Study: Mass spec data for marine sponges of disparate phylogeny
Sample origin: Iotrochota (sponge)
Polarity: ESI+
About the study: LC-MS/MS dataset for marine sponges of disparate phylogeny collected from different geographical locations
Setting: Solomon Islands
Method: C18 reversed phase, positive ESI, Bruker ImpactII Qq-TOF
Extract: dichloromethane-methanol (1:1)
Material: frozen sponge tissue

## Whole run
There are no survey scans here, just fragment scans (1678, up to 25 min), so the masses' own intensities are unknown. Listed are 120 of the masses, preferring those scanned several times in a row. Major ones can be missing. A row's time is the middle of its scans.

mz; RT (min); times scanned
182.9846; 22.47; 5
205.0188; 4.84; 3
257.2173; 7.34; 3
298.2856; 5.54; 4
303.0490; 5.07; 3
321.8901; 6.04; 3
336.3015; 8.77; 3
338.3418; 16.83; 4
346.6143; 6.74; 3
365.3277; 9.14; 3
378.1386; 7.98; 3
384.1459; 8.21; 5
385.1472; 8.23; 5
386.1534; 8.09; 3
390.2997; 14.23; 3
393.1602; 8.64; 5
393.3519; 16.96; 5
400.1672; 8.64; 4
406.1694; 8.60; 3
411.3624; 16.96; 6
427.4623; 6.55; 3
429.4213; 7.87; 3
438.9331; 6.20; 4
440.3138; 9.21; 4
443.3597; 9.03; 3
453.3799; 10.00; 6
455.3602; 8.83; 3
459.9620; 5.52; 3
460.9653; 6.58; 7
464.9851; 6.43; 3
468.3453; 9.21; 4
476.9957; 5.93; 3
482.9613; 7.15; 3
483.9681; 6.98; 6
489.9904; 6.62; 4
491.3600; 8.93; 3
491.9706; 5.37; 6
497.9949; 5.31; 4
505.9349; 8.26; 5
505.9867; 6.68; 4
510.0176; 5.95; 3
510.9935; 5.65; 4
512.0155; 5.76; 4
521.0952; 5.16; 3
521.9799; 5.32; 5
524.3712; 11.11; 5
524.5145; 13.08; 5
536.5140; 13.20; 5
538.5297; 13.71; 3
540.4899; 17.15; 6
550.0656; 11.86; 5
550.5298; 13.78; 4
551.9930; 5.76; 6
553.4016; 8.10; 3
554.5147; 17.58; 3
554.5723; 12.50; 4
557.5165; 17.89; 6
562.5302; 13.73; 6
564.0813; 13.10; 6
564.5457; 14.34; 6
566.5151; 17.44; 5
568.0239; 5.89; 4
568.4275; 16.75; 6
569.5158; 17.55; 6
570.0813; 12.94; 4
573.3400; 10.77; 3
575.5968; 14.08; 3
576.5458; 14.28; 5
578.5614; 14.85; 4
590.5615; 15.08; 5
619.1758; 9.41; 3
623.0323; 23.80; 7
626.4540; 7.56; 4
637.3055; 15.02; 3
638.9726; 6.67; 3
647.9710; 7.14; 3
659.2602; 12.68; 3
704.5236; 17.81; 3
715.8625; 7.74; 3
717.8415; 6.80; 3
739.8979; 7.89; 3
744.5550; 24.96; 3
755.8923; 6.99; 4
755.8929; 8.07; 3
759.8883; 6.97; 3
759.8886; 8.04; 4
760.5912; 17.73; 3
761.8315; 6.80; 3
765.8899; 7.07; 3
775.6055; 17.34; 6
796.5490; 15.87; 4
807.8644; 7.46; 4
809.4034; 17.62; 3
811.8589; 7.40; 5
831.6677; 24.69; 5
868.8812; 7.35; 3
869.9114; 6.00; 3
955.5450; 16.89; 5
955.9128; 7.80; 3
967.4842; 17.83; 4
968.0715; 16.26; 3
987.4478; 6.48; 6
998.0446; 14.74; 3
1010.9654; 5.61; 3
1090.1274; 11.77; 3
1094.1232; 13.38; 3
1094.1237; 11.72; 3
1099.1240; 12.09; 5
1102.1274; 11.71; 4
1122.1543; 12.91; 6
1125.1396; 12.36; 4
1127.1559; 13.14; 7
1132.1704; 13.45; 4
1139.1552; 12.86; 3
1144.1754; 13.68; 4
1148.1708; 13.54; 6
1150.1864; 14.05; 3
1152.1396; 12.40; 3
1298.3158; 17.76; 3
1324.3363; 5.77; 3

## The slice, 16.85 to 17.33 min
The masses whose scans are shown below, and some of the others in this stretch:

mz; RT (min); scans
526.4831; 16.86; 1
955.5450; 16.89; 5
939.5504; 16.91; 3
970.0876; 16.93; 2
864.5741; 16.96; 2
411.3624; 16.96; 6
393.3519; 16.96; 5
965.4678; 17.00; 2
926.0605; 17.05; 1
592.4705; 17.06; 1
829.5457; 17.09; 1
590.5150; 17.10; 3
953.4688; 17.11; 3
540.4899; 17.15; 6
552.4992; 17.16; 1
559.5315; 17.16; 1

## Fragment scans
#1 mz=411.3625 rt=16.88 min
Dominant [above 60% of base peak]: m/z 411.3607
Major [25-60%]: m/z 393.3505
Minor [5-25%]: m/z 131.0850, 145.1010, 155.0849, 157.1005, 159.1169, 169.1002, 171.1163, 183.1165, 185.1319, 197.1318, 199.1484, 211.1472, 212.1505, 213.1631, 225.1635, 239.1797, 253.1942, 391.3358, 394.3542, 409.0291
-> Composition C29H47O+; not identified further. Class: Steroids and steroid derivatives.
Fragment ions: m/z 131.0850 C10H11+ | m/z 145.1010 C11H13+ | m/z 155.0849 C12H11+ | m/z 157.1005 C12H13+ | m/z 159.1169 C12H15+ | m/z 169.1002 C13H13+ | m/z 171.1163 C13H15+ | m/z 183.1165 C14H15+ | m/z 185.1319 C14H17+ | m/z 197.1318 C15H17+ | m/z 199.1484 C15H19+ | m/z 211.1472 C16H19+ | m/z 213.1631 C16H21+ | m/z 225.1635 C17H21+ | m/z 239.1797 C18H23+ | m/z 253.1942 C19H25+ | m/z 393.3505 C29H45+ | m/z 411.3607 C29H47O+ (precursor)

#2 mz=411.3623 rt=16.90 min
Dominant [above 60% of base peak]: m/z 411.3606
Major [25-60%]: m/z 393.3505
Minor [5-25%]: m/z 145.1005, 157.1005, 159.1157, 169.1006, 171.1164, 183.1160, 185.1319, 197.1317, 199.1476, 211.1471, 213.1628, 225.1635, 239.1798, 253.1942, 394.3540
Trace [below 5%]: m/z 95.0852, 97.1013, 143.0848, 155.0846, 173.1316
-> Composition C29H47O+; not identified further.
Fragment ions: m/z 95.0852 C7H11+ | m/z 97.1013 C7H13+ | m/z 143.0848 C11H11+ | m/z 145.1005 C11H13+ | m/z 155.0846 C12H11+ | m/z 157.1005 C12H13+ | m/z 159.1157 C12H15+ | m/z 169.1006 C13H13+ | m/z 171.1164 C13H15+ | m/z 173.1316 C13H17+ | m/z 183.1160 C14H15+ | m/z 185.1319 C14H17+ | m/z 197.1317 C15H17+ | m/z 199.1476 C15H19+ | m/z 211.1471 C16H19+ | m/z 213.1628 C16H21+ | m/z 225.1635 C17H21+ | m/z 239.1798 C18H23+ | m/z 253.1942 C19H25+ | m/z 393.3505 C29H45+ | m/z 411.3606 C29H47O+ (precursor)

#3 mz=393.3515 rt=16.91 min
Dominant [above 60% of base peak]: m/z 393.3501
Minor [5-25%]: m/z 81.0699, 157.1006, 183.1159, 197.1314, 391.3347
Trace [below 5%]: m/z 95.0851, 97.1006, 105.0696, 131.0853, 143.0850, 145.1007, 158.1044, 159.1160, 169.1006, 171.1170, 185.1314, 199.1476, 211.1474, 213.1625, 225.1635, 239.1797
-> Composition C29H45+; not identified further.
Structure candidates for C29H44 [M+H]+, most likely first: CCC(CCC(C)C1CCC2C3=C(CCC21C)C1(C)CC=CC=C1C=C3)C(C)C: 20% | other: 80%
Fragment ions: m/z 81.0699 C6H9+ | m/z 95.0851 C7H11+ | m/z 97.1006 C7H13+ | m/z 105.0696 C8H9+ | m/z 131.0853 C10H11+ | m/z 143.0850 C11H11+ | m/z 145.1007 C11H13+ | m/z 157.1006 C12H13+ | m/z 159.1160 C12H15+ | m/z 169.1006 C13H13+ | m/z 171.1170 C13H15+ | m/z 183.1159 C14H15+ | m/z 185.1314 C14H17+ | m/z 197.1314 C15H17+ | m/z 199.1476 C15H19+ | m/z 211.1474 C16H19+ | m/z 213.1625 C16H21+ | m/z 225.1635 C17H21+ | m/z 239.1797 C18H23+ | m/z 393.3501 C29H45+ (precursor)

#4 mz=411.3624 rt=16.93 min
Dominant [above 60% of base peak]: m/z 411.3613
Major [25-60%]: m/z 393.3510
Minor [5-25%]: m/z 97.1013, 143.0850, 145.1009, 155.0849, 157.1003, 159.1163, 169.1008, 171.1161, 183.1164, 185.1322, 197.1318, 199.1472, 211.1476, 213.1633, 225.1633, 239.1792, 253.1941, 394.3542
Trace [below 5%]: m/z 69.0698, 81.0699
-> Composition C29H47O+; not identified further.
Fragment ions: m/z 69.0698 C5H9+ | m/z 81.0699 C6H9+ | m/z 97.1013 C7H13+ | m/z 143.0850 C11H11+ | m/z 145.1009 C11H13+ | m/z 155.0849 C12H11+ | m/z 157.1003 C12H13+ | m/z 159.1163 C12H15+ | m/z 169.1008 C13H13+ | m/z 171.1161 C13H15+ | m/z 183.1164 C14H15+ | m/z 185.1322 C14H17+ | m/z 197.1318 C15H17+ | m/z 199.1472 C15H19+ | m/z 211.1476 C16H19+ | m/z 213.1633 C16H21+ | m/z 225.1633 C17H21+ | m/z 239.1792 C18H23+ | m/z 253.1941 C19H25+ | m/z 393.3510 C29H45+ | m/z 411.3613 C29H47O+ (precursor)

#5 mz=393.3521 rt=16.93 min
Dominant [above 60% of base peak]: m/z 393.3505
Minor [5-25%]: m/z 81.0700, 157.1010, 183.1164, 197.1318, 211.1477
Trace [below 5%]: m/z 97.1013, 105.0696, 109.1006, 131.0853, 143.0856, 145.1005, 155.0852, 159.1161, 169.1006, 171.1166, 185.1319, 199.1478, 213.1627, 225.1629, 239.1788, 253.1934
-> Composition C29H45+; not identified further.
Structure candidates for C29H44 [M+H]+, most likely first: CCC(CCC(C)C1CCC2C3=C(CCC21C)C1(C)CC=CC=C1C=C3)C(C)C: 20% | other: 80%
Fragment ions: m/z 81.0700 C6H9+ | m/z 97.1013 C7H13+ | m/z 105.0696 C8H9+ | m/z 109.1006 C8H13+ | m/z 131.0853 C10H11+ | m/z 143.0856 C11H11+ | m/z 145.1005 C11H13+ | m/z 155.0852 C12H11+ | m/z 157.1010 C12H13+ | m/z 159.1161 C12H15+ | m/z 169.1006 C13H13+ | m/z 171.1166 C13H15+ | m/z 183.1164 C14H15+ | m/z 185.1319 C14H17+ | m/z 197.1318 C15H17+ | m/z 199.1478 C15H19+ | m/z 211.1477 C16H19+ | m/z 213.1627 C16H21+ | m/z 225.1629 C17H21+ | m/z 239.1788 C18H23+ | m/z 253.1934 C19H25+ | m/z 393.3505 C29H45+ (precursor)

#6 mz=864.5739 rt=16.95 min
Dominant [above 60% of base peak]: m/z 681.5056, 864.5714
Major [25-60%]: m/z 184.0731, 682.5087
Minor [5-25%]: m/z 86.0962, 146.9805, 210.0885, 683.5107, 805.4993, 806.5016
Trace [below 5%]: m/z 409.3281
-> Ion C46H84NNaO10P+, likely [M+Na]+ of C46H84NO10P; structure open.
Fragment ions: m/z 86.0962 C5H12N+ | m/z 146.9805 C2H5NaO4P+ | m/z 409.3281 C23H46NaO4+ | m/z 805.4993 C43H75NaO10P+ | m/z 864.5714 C46H84NNaO10P+ (precursor)

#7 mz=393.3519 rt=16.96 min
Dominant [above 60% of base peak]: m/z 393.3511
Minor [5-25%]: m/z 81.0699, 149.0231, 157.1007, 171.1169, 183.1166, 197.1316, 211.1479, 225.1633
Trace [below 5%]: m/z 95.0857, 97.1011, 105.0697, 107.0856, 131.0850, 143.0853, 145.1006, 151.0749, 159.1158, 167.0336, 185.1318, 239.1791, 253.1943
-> Ion formula probably C29H45+. This ion alone may not settle the call.
Fragment ions: m/z 81.0699 C6H9+ | m/z 95.0857 C7H11+ | m/z 97.1011 C7H13+ | m/z 105.0697 C8H9+ | m/z 107.0856 C8H11+ | m/z 131.0850 C10H11+ | m/z 143.0853 C11H11+ | m/z 145.1006 C11H13+ | m/z 157.1007 C12H13+ | m/z 159.1158 C12H15+ | m/z 171.1169 C13H15+ | m/z 183.1166 C14H15+ | m/z 185.1318 C14H17+ | m/z 197.1316 C15H17+ | m/z 211.1479 C16H19+ | m/z 225.1633 C17H21+ | m/z 239.1791 C18H23+ | m/z 253.1943 C19H25+ | m/z 393.3511 C29H45+ (precursor)

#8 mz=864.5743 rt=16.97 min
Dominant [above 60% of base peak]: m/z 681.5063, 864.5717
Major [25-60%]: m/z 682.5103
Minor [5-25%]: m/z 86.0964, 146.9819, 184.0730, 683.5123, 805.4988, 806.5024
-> Ion C46H84NNaO10P+, likely [M+Na]+ of C46H84NO10P; structure open.
Fragment ions: m/z 86.0964 C5H12N+ | m/z 146.9819 C2H5NaO4P+ | m/z 805.4988 C43H75NaO10P+ | m/z 864.5717 C46H84NNaO10P+ (precursor)

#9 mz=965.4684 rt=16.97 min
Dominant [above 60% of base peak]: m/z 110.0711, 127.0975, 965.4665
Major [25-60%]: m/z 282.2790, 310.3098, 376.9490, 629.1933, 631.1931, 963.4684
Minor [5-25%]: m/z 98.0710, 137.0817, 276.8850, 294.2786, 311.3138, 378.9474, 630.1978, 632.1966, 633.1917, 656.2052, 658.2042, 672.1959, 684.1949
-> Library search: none. No formula scored well. Fragments with one fitting formula: 127.0975 C5H11N4+, 98.0710 C4H8N3+.

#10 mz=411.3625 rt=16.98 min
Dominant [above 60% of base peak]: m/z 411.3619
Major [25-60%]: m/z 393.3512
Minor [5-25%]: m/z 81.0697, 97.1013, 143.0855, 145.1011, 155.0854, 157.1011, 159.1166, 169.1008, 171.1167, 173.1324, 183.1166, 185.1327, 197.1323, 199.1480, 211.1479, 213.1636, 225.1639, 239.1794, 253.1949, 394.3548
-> Composition C29H47O+; not identified further.
Fragment ions: m/z 81.0697 C6H9+ | m/z 97.1013 C7H13+ | m/z 143.0855 C11H11+ | m/z 145.1011 C11H13+ | m/z 155.0854 C12H11+ | m/z 157.1011 C12H13+ | m/z 159.1166 C12H15+ | m/z 169.1008 C13H13+ | m/z 171.1167 C13H15+ | m/z 173.1324 C13H17+ | m/z 183.1166 C14H15+ | m/z 185.1327 C14H17+ | m/z 197.1323 C15H17+ | m/z 199.1480 C15H19+ | m/z 211.1479 C16H19+ | m/z 213.1636 C16H21+ | m/z 225.1639 C17H21+ | m/z 239.1794 C18H23+ | m/z 253.1949 C19H25+ | m/z 393.3512 C29H45+ | m/z 411.3619 C29H47O+ (precursor)

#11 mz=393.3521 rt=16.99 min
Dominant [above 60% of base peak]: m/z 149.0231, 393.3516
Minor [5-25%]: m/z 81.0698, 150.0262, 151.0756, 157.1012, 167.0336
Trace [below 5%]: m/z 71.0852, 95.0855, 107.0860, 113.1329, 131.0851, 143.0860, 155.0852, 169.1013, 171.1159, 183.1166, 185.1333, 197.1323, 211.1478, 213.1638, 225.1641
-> Ion formula probably C29H45+. This scan alone may not settle the call. Much of the strong signal is not assigned to this ion.

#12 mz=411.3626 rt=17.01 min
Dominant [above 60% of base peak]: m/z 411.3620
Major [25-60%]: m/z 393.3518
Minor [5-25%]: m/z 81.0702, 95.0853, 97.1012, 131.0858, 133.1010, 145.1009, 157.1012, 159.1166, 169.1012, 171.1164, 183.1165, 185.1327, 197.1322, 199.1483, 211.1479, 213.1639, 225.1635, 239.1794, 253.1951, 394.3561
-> Composition C29H47O+; not identified further.
Fragment ions: m/z 81.0702 C6H9+ | m/z 95.0853 C7H11+ | m/z 97.1012 C7H13+ | m/z 131.0858 C10H11+ | m/z 133.1010 C10H13+ | m/z 145.1009 C11H13+ | m/z 157.1012 C12H13+ | m/z 159.1166 C12H15+ | m/z 169.1012 C13H13+ | m/z 171.1164 C13H15+ | m/z 183.1165 C14H15+ | m/z 185.1327 C14H17+ | m/z 197.1322 C15H17+ | m/z 199.1483 C15H19+ | m/z 211.1479 C16H19+ | m/z 213.1639 C16H21+ | m/z 225.1635 C17H21+ | m/z 239.1794 C18H23+ | m/z 253.1951 C19H25+ | m/z 393.3518 C29H45+ | m/z 411.3620 C29H47O+ (precursor)

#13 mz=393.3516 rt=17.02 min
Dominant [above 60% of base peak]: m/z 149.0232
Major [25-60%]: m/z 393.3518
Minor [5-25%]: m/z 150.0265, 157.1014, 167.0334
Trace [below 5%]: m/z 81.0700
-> Ion formula probably C29H45+. This scan alone may not settle the call. Much of the strong signal is not assigned to this ion.

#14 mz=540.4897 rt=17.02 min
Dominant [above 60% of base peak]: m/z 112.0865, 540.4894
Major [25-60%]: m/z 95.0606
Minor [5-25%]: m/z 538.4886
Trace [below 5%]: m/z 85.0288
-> Ion C35H62N3O+, likely [M+H]+ of C35H61N3O; structure open. Class: Fatty Acyls.
Fragment ions: m/z 95.0606 C5H7N2+ | m/z 112.0865 C5H10N3+ | m/z 540.4894 C35H62N3O+ (precursor)

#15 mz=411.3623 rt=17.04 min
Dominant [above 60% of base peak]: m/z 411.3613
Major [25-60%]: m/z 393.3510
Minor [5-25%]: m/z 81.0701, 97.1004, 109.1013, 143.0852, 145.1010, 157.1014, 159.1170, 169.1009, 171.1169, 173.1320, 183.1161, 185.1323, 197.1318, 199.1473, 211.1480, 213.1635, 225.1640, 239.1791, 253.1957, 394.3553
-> Composition C29H47O+; not identified further.
Fragment ions: m/z 81.0701 C6H9+ | m/z 97.1004 C7H13+ | m/z 109.1013 C8H13+ | m/z 143.0852 C11H11+ | m/z 145.1010 C11H13+ | m/z 157.1014 C12H13+ | m/z 159.1170 C12H15+ | m/z 169.1009 C13H13+ | m/z 171.1169 C13H15+ | m/z 173.1320 C13H17+ | m/z 183.1161 C14H15+ | m/z 185.1323 C14H17+ | m/z 197.1318 C15H17+ | m/z 199.1473 C15H19+ | m/z 211.1480 C16H19+ | m/z 213.1635 C16H21+ | m/z 225.1640 C17H21+ | m/z 239.1791 C18H23+ | m/z 253.1957 C19H25+ | m/z 393.3510 C29H45+ | m/z 411.3613 C29H47O+ (precursor)

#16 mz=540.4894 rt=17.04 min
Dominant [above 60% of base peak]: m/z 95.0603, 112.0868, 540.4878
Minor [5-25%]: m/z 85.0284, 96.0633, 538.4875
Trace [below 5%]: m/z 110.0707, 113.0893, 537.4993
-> Ion C35H62N3O+, likely [M+H]+ of C35H61N3O; structure open.
Fragment ions: m/z 95.0603 C5H7N2+ | m/z 110.0707 C5H8N3+ | m/z 112.0868 C5H10N3+ | m/z 540.4878 C35H62N3O+ (precursor)

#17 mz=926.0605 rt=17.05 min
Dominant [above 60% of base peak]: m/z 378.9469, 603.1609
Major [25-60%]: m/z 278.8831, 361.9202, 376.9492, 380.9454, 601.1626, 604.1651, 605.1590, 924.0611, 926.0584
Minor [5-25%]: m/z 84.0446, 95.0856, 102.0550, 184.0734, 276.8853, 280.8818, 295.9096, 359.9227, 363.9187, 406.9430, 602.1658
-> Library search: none. No formula scored well. Fragments with one fitting formula: 102.0550 C4H8NO2+, 95.0856 C7H11+, 84.0446 C4H6NO+.

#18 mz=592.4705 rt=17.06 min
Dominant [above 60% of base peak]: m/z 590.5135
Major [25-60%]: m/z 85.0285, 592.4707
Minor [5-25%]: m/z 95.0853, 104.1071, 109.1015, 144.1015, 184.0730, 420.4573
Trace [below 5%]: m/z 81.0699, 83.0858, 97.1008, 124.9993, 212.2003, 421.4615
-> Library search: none. No formula scored well. Fragments with one fitting formula: 109.1015 C8H13+, 104.1071 C5H14NO+, 95.0853 C7H11+, 85.0285 C4H5O2+.

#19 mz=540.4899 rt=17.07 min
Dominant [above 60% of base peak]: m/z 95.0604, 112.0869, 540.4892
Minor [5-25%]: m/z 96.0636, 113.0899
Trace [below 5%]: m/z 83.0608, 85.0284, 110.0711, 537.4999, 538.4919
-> Composition C35H62N3O+; not identified further.
Fragment ions: m/z 95.0604 C5H7N2+ | m/z 112.0869 C5H10N3+ | m/z 540.4892 C35H62N3O+ (precursor)

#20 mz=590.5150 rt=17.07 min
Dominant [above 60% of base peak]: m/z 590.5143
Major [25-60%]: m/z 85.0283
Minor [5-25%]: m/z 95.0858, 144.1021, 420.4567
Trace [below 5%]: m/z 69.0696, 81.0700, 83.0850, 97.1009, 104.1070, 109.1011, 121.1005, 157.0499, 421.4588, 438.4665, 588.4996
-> Ion formula probably C37H68NO4+. This spectrum alone may not be enough to confirm it.
Fragment ions: m/z 69.0696 C5H9+ | m/z 81.0700 C6H9+ | m/z 83.0850 C6H11+ | m/z 85.0283 C4H5O2+ | m/z 95.0858 C7H11+ | m/z 97.1009 C7H13+ | m/z 109.1011 C8H13+ | m/z 121.1005 C9H13+ | m/z 157.0499 C7H9O4+ | m/z 420.4567 C29H58N+ | m/z 438.4665 C29H60NO+ | m/z 590.5143 C37H68NO4+ (precursor)

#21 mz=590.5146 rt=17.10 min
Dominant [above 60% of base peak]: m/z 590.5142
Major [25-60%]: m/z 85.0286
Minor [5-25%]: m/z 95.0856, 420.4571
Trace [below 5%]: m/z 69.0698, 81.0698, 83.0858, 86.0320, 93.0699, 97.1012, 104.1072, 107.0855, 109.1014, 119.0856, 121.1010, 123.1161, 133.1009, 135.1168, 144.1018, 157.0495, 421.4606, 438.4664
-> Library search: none. Formula candidates: C37H68NO4+ 0.86. If C37H68NO4+: assigned ions: 420.4571 C29H58N+, 157.0495 C7H9O4+, 121.1010 C9H13+, 109.1014 C8H13+, 107.0855 C8H11+, 97.1012 C7H13+, 95.0856 C7H11+, 93.0699 C7H9+, 85.0286 C4H5O2+, 83.0858 C6H11+, 81.0698 C6H9+.

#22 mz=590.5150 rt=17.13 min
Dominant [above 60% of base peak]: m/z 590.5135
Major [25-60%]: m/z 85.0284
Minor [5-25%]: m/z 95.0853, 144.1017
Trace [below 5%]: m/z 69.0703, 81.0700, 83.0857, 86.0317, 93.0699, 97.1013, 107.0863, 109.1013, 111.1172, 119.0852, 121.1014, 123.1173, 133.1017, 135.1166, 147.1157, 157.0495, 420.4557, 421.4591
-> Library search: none. Formula candidates: C37H68NO4+ 0.85. If C37H68NO4+: assigned ions: 420.4557 C29H58N+, 135.1166 C10H15+, 121.1014 C9H13+, 109.1013 C8H13+, 107.0863 C8H11+, 97.1013 C7H13+, 95.0853 C7H11+, 93.0699 C7H9+, 85.0284 C4H5O2+, 83.0857 C6H11+, 81.0700 C6H9+.

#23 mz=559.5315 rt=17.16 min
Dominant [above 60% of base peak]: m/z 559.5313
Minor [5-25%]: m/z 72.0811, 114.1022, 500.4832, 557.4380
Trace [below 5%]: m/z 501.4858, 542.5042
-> Ion formula probably C35H67N4O+.
Fragment ions: m/z 72.0811 C4H10N+ | m/z 114.1022 C5H12N3+ | m/z 500.4832 C34H62NO+ | m/z 542.5042 C35H64N3O+ | m/z 559.5313 C35H67N4O+ (precursor)

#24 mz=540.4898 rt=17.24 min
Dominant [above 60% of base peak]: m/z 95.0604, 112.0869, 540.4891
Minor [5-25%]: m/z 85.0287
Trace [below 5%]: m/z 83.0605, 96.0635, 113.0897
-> Composition C35H62N3O+; not identified further. Class: Fatty Acyls.
Fragment ions: m/z 95.0604 C5H7N2+ | m/z 112.0869 C5H10N3+ | m/z 540.4891 C35H62N3O+ (precursor)

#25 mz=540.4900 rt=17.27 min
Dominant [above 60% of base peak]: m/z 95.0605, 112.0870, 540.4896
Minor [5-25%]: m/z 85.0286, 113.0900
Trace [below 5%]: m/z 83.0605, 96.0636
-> Composition C35H62N3O+; not identified further.
Fragment ions: m/z 95.0605 C5H7N2+ | m/z 112.0870 C5H10N3+ | m/z 540.4896 C35H62N3O+ (precursor)

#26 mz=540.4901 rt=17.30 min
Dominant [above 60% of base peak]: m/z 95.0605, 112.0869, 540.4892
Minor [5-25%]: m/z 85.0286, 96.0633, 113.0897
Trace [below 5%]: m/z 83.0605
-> Composition C35H62N3O+; not identified further.
Fragment ions: m/z 95.0605 C5H7N2+ | m/z 112.0869 C5H10N3+ | m/z 540.4892 C35H62N3O+ (precursor)

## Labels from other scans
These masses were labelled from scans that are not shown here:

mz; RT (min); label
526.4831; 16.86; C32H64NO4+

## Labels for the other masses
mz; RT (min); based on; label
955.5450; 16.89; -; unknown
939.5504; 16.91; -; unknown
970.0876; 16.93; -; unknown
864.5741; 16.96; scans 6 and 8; probably C46H84NO10P [M+Na]+
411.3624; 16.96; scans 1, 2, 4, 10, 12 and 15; C29H47O+
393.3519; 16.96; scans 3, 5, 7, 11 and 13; C29H45+
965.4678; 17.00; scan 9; unknown
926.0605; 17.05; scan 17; unknown
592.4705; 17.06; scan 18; unknown
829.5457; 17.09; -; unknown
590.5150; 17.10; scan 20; tentatively C37H68NO4+
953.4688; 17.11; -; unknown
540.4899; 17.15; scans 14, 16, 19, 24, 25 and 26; probably C35H61N3O [M+H]+
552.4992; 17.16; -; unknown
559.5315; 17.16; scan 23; tentatively C35H67N4O+